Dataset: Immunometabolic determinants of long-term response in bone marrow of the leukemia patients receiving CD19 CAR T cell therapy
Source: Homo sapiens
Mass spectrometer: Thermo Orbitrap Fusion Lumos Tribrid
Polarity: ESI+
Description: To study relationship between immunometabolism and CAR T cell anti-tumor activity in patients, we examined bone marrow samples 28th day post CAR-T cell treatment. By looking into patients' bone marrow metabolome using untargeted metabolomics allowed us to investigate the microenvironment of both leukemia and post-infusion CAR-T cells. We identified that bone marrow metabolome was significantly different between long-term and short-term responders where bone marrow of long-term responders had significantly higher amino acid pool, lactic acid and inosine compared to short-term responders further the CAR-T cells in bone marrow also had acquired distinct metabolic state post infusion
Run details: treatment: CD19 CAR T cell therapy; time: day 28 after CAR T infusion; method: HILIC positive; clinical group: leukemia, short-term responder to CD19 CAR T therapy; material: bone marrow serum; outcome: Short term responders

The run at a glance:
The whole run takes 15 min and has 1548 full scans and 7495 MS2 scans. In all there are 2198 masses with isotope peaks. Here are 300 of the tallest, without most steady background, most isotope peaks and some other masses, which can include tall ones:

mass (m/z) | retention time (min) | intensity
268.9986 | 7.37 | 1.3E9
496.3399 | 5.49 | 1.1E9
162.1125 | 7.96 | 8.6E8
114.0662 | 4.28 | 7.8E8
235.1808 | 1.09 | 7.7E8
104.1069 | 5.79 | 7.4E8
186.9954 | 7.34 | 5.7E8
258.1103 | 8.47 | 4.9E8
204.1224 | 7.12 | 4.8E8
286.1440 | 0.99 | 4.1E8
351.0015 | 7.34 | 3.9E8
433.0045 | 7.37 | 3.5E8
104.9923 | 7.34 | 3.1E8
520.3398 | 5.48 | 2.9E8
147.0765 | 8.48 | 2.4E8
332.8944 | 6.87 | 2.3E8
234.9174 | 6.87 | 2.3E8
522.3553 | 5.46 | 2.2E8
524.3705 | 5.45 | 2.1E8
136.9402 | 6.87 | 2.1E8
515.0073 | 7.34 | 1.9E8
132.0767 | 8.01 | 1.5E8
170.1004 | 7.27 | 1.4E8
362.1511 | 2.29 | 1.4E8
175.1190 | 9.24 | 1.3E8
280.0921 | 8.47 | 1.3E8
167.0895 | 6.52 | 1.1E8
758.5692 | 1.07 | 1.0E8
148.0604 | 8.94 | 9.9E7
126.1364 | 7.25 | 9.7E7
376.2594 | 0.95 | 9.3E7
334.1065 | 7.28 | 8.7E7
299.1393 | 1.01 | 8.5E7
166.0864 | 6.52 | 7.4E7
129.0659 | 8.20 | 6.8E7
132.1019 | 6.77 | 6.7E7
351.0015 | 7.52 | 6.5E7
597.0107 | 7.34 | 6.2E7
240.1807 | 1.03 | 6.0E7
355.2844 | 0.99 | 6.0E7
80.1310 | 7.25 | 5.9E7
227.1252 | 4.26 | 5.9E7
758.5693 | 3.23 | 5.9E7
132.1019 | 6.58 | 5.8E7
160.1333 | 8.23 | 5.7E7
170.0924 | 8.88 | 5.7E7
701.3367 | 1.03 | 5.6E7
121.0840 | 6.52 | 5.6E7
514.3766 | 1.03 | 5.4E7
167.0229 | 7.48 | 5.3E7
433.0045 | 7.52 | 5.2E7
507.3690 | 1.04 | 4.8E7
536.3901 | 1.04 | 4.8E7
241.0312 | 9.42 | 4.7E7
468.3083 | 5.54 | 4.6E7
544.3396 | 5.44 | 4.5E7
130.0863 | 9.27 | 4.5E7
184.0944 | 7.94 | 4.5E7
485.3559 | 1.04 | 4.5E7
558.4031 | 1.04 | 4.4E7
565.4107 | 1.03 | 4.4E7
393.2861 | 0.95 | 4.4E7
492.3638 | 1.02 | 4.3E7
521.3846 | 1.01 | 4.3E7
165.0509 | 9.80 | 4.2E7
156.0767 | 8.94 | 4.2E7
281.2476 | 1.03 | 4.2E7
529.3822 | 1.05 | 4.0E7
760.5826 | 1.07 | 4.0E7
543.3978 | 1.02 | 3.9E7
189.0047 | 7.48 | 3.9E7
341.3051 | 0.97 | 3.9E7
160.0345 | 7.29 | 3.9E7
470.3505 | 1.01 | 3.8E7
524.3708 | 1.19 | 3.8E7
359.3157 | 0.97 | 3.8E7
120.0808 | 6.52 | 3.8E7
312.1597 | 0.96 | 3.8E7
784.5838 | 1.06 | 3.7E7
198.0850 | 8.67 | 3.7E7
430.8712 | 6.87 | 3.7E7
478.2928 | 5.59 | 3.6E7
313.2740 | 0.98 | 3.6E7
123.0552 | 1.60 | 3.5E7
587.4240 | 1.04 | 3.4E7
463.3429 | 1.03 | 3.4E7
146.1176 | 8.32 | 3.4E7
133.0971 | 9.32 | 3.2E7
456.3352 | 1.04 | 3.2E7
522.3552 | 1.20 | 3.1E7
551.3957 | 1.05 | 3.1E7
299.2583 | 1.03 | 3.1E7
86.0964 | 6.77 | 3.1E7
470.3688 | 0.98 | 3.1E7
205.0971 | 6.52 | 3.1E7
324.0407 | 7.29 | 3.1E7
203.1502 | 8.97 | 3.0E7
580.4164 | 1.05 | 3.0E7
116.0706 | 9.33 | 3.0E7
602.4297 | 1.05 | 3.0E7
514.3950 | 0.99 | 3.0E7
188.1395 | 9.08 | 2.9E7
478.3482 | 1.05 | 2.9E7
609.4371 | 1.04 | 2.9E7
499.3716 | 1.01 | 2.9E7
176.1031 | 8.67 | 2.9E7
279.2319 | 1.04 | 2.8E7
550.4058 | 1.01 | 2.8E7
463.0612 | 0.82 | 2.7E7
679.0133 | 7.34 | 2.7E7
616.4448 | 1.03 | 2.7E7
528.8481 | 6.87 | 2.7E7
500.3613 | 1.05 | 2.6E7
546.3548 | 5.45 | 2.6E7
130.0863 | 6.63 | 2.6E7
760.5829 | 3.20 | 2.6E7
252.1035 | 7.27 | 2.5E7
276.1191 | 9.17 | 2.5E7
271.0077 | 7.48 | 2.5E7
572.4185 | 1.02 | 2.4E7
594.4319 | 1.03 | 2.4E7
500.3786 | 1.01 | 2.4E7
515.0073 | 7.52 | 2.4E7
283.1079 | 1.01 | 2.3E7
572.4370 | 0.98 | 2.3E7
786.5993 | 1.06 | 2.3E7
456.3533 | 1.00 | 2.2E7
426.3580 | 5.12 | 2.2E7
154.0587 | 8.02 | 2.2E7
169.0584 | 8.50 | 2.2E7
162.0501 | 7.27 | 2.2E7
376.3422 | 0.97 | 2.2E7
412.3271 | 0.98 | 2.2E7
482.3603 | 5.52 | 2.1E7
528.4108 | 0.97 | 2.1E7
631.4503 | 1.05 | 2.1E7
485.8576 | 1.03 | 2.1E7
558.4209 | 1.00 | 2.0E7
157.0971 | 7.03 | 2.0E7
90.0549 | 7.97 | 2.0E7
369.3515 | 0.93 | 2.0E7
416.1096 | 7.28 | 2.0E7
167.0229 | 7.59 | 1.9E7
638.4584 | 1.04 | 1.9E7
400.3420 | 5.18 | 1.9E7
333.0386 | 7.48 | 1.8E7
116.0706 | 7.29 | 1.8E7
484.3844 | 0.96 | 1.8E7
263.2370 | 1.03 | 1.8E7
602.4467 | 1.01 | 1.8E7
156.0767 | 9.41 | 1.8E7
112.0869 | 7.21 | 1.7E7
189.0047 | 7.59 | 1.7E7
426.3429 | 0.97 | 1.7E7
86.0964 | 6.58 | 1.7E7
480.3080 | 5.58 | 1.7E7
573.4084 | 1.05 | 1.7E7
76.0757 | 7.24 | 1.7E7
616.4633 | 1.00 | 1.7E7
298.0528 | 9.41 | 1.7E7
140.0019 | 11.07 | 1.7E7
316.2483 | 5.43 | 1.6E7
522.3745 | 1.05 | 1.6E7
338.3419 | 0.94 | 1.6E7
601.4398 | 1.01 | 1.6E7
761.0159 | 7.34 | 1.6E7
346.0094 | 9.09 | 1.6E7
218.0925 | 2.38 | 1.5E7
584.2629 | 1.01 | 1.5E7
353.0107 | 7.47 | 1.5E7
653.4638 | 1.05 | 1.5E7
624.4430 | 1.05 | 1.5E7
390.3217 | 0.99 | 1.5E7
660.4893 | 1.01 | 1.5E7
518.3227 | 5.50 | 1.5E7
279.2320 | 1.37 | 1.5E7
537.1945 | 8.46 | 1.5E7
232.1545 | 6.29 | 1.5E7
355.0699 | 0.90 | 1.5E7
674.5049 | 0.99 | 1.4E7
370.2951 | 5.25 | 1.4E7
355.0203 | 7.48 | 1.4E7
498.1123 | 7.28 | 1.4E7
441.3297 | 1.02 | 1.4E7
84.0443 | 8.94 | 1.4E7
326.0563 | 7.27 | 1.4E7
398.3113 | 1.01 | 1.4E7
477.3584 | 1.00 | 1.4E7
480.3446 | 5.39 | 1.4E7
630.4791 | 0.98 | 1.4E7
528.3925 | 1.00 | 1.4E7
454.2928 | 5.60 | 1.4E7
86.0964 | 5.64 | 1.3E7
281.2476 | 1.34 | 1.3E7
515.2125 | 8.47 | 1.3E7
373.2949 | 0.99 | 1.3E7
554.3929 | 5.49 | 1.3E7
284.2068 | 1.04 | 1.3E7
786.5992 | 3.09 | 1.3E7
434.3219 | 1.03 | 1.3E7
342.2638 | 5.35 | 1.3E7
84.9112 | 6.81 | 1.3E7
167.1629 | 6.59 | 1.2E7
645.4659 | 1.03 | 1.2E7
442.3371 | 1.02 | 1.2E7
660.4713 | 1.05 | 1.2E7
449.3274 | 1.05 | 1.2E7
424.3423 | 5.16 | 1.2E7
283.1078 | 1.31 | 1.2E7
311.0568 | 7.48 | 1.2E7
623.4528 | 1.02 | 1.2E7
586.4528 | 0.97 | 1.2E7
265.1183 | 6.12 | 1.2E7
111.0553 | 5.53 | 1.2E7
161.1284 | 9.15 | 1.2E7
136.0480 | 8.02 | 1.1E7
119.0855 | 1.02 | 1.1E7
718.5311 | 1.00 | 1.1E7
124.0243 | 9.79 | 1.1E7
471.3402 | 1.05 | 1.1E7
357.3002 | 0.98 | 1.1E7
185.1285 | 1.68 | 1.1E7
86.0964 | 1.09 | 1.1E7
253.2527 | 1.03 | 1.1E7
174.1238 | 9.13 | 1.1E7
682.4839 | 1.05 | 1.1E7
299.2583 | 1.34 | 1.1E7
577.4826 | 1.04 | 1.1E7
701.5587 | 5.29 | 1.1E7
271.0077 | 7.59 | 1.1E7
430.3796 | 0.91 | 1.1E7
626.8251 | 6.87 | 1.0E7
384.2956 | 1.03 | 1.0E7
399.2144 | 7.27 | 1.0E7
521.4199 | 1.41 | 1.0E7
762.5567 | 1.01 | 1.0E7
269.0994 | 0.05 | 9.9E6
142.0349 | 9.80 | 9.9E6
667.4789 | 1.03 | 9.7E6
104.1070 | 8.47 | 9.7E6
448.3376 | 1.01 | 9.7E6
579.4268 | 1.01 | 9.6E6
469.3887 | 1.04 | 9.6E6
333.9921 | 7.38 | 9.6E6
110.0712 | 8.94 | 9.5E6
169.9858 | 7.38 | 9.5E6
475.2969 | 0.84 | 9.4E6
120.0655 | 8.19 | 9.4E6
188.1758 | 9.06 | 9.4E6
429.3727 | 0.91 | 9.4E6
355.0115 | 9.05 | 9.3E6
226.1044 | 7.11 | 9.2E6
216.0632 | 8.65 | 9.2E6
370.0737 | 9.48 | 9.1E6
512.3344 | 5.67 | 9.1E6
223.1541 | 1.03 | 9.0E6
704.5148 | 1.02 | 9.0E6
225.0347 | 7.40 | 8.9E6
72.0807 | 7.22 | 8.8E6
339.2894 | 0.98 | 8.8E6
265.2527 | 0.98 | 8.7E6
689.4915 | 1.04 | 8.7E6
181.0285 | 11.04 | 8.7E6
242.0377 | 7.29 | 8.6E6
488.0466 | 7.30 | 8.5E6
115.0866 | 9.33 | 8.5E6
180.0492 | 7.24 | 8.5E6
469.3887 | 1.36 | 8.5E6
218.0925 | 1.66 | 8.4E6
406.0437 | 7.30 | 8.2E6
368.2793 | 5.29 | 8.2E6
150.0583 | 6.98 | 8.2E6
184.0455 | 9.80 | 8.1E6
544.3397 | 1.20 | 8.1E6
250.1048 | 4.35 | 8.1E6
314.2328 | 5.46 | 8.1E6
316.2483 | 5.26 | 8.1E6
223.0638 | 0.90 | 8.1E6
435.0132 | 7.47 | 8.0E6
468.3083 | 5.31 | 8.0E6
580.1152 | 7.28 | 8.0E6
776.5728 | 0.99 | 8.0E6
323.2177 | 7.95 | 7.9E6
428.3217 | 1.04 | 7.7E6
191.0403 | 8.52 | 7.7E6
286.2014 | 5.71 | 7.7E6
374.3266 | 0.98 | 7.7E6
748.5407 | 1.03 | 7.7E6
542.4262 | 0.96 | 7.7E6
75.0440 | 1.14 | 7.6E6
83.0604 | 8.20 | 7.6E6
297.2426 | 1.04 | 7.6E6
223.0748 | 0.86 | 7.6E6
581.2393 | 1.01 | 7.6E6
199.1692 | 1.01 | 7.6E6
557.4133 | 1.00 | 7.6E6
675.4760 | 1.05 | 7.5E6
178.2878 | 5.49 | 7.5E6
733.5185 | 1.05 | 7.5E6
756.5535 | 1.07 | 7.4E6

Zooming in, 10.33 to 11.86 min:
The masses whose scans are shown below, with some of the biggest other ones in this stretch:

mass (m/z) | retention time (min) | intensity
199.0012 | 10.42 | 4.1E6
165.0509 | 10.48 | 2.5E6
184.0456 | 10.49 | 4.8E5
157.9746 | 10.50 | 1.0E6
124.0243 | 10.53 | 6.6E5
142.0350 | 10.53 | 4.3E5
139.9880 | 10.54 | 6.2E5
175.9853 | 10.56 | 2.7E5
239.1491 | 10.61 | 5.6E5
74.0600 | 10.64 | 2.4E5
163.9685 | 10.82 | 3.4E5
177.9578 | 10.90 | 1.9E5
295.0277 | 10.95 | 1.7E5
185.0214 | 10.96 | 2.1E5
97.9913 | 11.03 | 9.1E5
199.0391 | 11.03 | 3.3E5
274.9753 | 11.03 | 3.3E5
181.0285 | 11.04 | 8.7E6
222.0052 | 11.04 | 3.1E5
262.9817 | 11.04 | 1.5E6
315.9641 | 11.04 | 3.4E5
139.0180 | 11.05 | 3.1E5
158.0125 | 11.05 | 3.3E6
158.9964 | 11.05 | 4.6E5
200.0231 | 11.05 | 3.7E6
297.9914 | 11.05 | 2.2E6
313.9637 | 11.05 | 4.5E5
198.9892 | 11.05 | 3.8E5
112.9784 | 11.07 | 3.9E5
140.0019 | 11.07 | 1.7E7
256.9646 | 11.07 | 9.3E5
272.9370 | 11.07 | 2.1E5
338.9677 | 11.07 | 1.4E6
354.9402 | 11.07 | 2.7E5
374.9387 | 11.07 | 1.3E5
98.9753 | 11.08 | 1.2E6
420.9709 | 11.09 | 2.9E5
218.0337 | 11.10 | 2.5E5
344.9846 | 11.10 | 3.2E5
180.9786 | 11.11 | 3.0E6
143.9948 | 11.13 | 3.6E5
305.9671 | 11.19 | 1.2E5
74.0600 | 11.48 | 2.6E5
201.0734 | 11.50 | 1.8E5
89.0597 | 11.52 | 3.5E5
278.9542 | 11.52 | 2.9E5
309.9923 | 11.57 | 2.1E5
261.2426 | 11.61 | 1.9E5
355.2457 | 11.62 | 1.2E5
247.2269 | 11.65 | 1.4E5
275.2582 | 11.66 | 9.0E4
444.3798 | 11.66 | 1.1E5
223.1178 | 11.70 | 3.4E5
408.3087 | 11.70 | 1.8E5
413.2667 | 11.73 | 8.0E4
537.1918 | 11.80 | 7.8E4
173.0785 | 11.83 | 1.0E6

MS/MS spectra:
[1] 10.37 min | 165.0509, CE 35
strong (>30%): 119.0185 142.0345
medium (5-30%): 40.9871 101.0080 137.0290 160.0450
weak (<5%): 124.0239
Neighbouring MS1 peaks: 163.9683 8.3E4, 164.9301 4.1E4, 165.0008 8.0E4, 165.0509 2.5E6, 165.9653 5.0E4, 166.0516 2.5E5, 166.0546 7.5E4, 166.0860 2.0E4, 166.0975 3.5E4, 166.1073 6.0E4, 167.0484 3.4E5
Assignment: Reads as magnesium adduct ion (MgC6H9N2O2+). Confidence 0.65.

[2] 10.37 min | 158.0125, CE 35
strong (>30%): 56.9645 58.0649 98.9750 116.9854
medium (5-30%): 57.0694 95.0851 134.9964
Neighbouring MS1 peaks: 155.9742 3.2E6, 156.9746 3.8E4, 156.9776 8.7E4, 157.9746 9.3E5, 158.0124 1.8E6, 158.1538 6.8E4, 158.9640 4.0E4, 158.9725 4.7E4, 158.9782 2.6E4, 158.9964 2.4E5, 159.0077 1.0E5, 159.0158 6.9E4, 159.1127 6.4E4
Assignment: Reads as inorganic or metal-containing ion. Confidence 0.80.

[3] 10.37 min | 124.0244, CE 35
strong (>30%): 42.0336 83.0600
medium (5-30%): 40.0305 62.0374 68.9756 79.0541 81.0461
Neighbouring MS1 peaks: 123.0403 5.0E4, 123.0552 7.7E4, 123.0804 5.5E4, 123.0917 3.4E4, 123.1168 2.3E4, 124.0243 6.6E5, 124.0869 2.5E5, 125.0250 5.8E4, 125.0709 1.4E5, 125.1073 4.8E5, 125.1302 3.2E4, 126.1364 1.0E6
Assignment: Unassigned.

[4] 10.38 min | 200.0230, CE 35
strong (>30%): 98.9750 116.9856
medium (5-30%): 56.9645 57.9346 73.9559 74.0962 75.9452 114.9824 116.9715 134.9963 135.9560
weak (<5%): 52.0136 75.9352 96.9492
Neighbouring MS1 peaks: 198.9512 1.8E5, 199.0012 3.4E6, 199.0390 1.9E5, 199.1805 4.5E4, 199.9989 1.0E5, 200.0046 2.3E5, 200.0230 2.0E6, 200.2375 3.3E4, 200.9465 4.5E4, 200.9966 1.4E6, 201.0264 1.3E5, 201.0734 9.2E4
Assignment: Reads as inorganic or metal-containing ion. Confidence 0.80.

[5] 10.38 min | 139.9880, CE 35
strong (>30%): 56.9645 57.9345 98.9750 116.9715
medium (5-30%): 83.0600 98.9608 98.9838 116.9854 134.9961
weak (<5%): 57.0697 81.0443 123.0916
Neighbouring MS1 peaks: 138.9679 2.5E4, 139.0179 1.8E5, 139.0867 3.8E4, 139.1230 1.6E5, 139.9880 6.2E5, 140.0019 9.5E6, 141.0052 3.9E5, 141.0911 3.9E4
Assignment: Reads as inorganic or metal-containing ion. Confidence 0.80. The spectrum may be mixed.

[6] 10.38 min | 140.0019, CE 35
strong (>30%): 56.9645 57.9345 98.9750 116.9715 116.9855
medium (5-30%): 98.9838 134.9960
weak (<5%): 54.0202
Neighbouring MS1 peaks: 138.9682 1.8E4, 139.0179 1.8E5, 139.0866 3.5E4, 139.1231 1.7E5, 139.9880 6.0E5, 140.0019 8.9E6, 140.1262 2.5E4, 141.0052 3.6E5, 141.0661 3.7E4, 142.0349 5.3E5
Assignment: Reads as inorganic or metal-containing ion. Confidence 0.80.

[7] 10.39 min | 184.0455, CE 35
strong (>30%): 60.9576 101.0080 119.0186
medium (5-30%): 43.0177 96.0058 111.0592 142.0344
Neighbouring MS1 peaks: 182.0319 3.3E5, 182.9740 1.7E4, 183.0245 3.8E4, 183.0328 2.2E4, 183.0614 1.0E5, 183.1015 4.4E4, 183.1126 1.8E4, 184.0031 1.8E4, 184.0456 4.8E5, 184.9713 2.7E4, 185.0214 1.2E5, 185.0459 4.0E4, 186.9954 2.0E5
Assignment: Precursor loses C2H2O to 142.0344.

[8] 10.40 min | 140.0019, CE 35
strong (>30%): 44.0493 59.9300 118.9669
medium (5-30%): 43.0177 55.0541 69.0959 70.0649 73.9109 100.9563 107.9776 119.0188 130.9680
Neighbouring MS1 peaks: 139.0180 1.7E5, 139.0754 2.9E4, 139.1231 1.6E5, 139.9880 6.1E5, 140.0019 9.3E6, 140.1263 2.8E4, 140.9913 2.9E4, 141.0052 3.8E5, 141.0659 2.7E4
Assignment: Reads as inorganic or metal-containing ion. Confidence 0.80.

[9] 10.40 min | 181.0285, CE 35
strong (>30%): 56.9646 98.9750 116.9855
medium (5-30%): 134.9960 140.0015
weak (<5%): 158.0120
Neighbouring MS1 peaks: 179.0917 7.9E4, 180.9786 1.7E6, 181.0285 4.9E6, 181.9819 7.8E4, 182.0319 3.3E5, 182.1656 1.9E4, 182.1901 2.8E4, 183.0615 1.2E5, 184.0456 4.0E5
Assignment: Reads as inorganic or metal-containing ion. Confidence 0.80.

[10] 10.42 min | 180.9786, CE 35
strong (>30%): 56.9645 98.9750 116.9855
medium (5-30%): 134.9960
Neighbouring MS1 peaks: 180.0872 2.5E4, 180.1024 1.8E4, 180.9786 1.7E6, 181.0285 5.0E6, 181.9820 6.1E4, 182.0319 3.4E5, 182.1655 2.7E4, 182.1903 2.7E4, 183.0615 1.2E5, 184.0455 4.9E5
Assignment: Reads as inorganic or metal-containing ion. Confidence 0.80. The spectrum may be mixed.

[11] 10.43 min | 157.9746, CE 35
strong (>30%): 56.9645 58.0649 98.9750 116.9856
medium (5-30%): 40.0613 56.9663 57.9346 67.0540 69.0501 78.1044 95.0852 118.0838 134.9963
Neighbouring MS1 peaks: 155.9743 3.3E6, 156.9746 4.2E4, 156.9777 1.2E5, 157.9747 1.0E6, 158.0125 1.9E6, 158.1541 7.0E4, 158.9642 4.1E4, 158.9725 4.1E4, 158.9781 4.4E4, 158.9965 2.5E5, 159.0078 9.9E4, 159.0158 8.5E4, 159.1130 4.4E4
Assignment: Reads as inorganic or metal-containing ion. Confidence 0.80. The spectrum may be mixed.

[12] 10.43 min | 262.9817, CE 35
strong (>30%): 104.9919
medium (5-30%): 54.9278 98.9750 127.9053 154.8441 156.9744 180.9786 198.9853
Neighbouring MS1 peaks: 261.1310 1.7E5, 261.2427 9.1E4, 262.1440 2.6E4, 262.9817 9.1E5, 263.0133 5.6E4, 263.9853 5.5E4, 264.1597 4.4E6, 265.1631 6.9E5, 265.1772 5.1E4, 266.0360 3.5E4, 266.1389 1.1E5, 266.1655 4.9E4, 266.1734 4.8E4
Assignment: Reads as inorganic or metal-containing ion. This scan alone may not settle the call. Confidence 0.78.

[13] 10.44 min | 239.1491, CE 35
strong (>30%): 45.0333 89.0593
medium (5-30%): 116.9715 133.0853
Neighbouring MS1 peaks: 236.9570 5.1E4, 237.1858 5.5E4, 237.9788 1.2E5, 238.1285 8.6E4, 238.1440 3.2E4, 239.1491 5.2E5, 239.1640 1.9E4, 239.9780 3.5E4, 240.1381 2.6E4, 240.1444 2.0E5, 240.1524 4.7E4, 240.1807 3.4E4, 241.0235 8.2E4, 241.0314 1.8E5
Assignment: [M+H]+ of C10H22O6; probably pentaethylene glycol, OCCOCCOCCOCCOCCO or a near isomer. Confidence 0.79. Likely class: Organooxygen compounds.
Ranked candidates for C10H22O6 [M+H]+: pentaethylene glycol, OCCOCCOCCOCCOCCO 0.48; none of these 0.52

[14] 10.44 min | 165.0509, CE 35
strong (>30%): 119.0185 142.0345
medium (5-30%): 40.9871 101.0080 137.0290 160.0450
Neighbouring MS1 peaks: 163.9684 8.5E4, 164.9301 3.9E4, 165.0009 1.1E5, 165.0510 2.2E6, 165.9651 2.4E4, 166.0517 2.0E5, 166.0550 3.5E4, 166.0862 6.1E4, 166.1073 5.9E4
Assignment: Reads as magnesium adduct ion (MgC6H9N2O2+). Confidence 0.65.

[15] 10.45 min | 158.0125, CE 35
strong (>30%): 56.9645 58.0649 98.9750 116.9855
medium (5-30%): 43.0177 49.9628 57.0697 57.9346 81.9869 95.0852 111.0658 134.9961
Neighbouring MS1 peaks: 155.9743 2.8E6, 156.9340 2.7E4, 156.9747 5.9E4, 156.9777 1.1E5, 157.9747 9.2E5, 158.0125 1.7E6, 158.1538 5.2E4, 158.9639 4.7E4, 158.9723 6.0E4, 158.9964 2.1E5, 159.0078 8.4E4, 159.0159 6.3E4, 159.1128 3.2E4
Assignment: Reads as inorganic or metal-containing ion. Confidence 0.80.

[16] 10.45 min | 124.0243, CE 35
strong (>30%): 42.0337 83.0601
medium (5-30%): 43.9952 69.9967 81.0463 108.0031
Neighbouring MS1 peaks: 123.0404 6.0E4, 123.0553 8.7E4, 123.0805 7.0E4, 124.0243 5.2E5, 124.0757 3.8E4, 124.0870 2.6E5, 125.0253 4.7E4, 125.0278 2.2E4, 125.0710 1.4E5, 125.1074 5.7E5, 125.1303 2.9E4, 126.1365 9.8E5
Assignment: No annotation.

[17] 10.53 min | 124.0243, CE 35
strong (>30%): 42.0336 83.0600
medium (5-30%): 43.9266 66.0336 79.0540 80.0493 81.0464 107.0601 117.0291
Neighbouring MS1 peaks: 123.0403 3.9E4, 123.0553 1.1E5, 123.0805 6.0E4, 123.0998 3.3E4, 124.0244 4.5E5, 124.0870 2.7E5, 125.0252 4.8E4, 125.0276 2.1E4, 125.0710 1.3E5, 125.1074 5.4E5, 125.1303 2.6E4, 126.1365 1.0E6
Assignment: Not annotated.

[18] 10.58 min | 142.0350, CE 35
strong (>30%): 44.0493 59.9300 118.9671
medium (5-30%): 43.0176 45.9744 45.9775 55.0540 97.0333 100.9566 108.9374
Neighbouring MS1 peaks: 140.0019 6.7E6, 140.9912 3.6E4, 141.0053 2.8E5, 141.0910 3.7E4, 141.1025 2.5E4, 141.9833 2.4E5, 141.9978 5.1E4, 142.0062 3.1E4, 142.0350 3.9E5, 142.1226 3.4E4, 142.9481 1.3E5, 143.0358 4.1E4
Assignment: Unassigned. The spectrum may be mixed.

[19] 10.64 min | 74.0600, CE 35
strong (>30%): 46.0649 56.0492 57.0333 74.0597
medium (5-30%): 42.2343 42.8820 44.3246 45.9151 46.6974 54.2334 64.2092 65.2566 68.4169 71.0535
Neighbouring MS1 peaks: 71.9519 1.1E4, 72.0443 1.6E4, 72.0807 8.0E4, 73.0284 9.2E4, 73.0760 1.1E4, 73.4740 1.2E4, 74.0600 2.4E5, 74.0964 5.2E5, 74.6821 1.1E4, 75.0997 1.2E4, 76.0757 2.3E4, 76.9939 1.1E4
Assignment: C3H8NO+; most likely C3H7NO as [M+H]+. No structure assigned. Confidence 0.85. The spectrum may be mixed.
Ranked candidates for C3H7NO [M+H]+: Aminoacetone, CC(=O)CN 0.21; Propanamide, CCC(N)=O 0.09; 2-aminoprop-2-en-1-ol, C=C(N)CO 0.03; none of these 0.67

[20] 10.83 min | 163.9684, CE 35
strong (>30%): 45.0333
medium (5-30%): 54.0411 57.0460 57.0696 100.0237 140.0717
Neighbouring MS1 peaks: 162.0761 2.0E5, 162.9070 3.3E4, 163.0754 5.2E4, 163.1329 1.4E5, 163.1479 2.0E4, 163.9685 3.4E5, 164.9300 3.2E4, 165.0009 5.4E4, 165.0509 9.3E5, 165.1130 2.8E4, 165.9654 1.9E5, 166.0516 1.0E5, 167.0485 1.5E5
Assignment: No annotation.

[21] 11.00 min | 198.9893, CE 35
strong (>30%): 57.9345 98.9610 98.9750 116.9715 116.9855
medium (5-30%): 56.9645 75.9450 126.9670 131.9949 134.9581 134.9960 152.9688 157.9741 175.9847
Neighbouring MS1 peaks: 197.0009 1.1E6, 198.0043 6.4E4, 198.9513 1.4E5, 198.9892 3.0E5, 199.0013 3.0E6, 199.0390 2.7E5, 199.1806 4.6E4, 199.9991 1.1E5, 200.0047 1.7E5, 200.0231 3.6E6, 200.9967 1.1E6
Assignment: Reads as inorganic or metal-containing ion. Confidence 0.80. The spectrum may be mixed.

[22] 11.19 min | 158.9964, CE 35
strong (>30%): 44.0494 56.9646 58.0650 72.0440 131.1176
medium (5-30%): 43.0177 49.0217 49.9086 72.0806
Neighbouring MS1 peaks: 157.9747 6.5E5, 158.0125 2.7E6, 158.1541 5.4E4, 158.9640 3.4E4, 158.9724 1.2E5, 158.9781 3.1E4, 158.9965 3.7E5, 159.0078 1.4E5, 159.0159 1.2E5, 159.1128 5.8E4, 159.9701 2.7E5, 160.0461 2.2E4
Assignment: Low-mass fragments fit 43.0177 C2H3O+. The spectrum may be mixed.

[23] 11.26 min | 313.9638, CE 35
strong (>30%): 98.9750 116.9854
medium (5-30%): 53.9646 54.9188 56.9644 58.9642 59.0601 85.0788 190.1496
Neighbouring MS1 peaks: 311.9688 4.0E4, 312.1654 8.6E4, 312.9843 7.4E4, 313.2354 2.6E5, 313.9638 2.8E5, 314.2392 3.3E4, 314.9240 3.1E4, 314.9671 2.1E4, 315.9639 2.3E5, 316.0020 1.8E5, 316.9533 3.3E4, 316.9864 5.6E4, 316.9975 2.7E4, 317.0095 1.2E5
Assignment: Reads as inorganic or metal-containing ion. This scan alone may not settle the call. Confidence 0.78. The spectrum may be mixed.

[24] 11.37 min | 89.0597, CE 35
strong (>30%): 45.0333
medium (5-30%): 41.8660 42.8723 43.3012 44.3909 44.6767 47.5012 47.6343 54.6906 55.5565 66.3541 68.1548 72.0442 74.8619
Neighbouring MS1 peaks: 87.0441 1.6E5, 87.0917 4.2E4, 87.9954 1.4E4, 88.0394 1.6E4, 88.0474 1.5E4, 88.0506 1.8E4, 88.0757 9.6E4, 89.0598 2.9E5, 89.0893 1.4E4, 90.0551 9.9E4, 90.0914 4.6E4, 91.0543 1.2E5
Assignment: Composition C4H9O2+; not identified further. May be an in-source fragment. Confidence 1.00.

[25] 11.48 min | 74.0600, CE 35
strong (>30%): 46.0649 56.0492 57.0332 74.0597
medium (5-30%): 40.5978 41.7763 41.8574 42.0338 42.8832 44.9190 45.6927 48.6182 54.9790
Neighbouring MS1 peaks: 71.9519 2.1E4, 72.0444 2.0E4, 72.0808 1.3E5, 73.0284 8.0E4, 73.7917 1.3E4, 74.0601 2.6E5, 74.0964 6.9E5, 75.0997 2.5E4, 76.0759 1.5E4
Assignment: C3H8NO+; most likely C3H7NO as [M+H]+. No structure assigned. Confidence 0.86. The spectrum may be mixed.
Ranked candidates for C3H7NO [M+H]+: Aminoacetone, CC(=O)CN 0.21; Propanamide, CCC(N)=O 0.09; 2-aminoprop-2-en-1-ol, C=C(N)CO 0.03; none of these 0.67

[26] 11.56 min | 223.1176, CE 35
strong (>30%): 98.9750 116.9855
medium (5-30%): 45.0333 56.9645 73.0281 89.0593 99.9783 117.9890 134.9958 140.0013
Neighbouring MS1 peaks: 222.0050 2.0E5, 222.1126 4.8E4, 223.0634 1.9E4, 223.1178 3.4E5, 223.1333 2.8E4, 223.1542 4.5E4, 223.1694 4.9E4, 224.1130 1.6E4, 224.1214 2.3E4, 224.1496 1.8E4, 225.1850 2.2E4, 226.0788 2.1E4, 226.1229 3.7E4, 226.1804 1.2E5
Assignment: Assigned ions: 89.0593 C4H9O2+, 73.0281 C3H5O2+, 45.0333 C2H5O+. Tentative composition C9H19O6+. Some main peaks are unassigned, so the spectrum may be mixed.

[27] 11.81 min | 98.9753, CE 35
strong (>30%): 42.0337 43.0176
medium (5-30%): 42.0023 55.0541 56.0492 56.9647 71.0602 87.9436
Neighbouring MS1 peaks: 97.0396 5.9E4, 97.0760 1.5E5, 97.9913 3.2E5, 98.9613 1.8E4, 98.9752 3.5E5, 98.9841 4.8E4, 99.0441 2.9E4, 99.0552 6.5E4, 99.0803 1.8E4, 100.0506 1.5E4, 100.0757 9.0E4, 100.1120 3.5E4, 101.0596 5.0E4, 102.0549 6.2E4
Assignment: Precursor loses C2H2O to 56.9647.

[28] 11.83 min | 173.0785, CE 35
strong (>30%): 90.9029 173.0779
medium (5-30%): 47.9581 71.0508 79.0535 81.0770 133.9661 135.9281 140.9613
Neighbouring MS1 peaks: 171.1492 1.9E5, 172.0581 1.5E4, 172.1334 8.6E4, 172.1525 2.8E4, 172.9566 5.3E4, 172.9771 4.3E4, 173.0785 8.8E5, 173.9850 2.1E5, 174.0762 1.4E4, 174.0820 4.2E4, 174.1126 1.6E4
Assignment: Tentative composition C6H14NaO4+. This scan alone may not settle the call. Some main peaks are unassigned, so the spectrum may be mixed.

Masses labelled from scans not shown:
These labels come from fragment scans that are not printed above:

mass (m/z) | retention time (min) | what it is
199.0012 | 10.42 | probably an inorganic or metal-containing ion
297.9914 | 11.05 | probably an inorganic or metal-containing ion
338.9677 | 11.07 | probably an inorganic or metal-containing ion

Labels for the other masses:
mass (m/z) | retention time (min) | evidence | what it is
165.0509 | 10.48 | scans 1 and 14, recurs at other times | probably a magnesium adduct ion (perhaps background, or a peak's tail)
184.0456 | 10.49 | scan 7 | unknown
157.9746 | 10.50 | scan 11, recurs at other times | probably an inorganic or metal-containing ion (perhaps background, or a peak's tail)
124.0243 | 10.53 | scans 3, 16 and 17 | unknown
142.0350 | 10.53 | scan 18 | unknown
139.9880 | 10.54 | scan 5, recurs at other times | probably an inorganic or metal-containing ion (perhaps background, or a peak's tail)
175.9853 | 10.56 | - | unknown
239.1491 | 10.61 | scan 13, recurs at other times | likely pentaethylene glycol or an isomer, C10H22O6 [M+H]+, usually a lab contaminant (perhaps background, or a peak's tail)
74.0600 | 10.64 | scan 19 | probably C3H7NO [M+H]+ (the spectrum may be mixed)
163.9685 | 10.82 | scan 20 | unknown
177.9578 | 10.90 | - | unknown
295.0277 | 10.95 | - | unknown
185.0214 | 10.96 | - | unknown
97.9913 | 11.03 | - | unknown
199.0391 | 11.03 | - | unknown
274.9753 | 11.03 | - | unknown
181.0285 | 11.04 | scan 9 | probably an inorganic or metal-containing ion
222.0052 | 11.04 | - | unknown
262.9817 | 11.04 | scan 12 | probably an inorganic or metal-containing ion
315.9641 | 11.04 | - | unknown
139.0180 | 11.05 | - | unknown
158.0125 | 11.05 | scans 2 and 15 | probably an inorganic or metal-containing ion
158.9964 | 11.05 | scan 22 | unknown
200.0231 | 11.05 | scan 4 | probably an inorganic or metal-containing ion
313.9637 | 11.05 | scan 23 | probably an inorganic or metal-containing ion
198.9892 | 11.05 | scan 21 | probably an inorganic or metal-containing ion
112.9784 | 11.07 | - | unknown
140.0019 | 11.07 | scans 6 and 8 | probably an inorganic or metal-containing ion
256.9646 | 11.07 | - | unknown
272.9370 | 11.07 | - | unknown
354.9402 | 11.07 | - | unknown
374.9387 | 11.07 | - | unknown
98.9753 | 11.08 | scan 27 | unknown
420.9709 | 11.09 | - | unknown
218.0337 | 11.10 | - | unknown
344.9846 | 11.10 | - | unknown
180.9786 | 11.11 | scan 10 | probably an inorganic or metal-containing ion
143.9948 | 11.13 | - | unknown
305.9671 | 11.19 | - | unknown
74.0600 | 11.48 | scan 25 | probably C3H7NO [M+H]+ (the spectrum may be mixed)
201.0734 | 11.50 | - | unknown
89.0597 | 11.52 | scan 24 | C4H9O2+
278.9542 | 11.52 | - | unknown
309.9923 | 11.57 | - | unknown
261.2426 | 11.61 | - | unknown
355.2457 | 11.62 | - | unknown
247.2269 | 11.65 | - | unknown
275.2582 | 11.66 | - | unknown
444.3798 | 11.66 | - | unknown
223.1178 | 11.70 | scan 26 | tentatively C9H19O6+ (the spectrum may be mixed)
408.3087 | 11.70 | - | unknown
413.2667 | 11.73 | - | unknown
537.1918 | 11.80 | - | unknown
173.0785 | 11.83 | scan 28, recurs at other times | tentatively C6H14NaO4+ (the spectrum may be mixed) (perhaps background, or a peak's tail)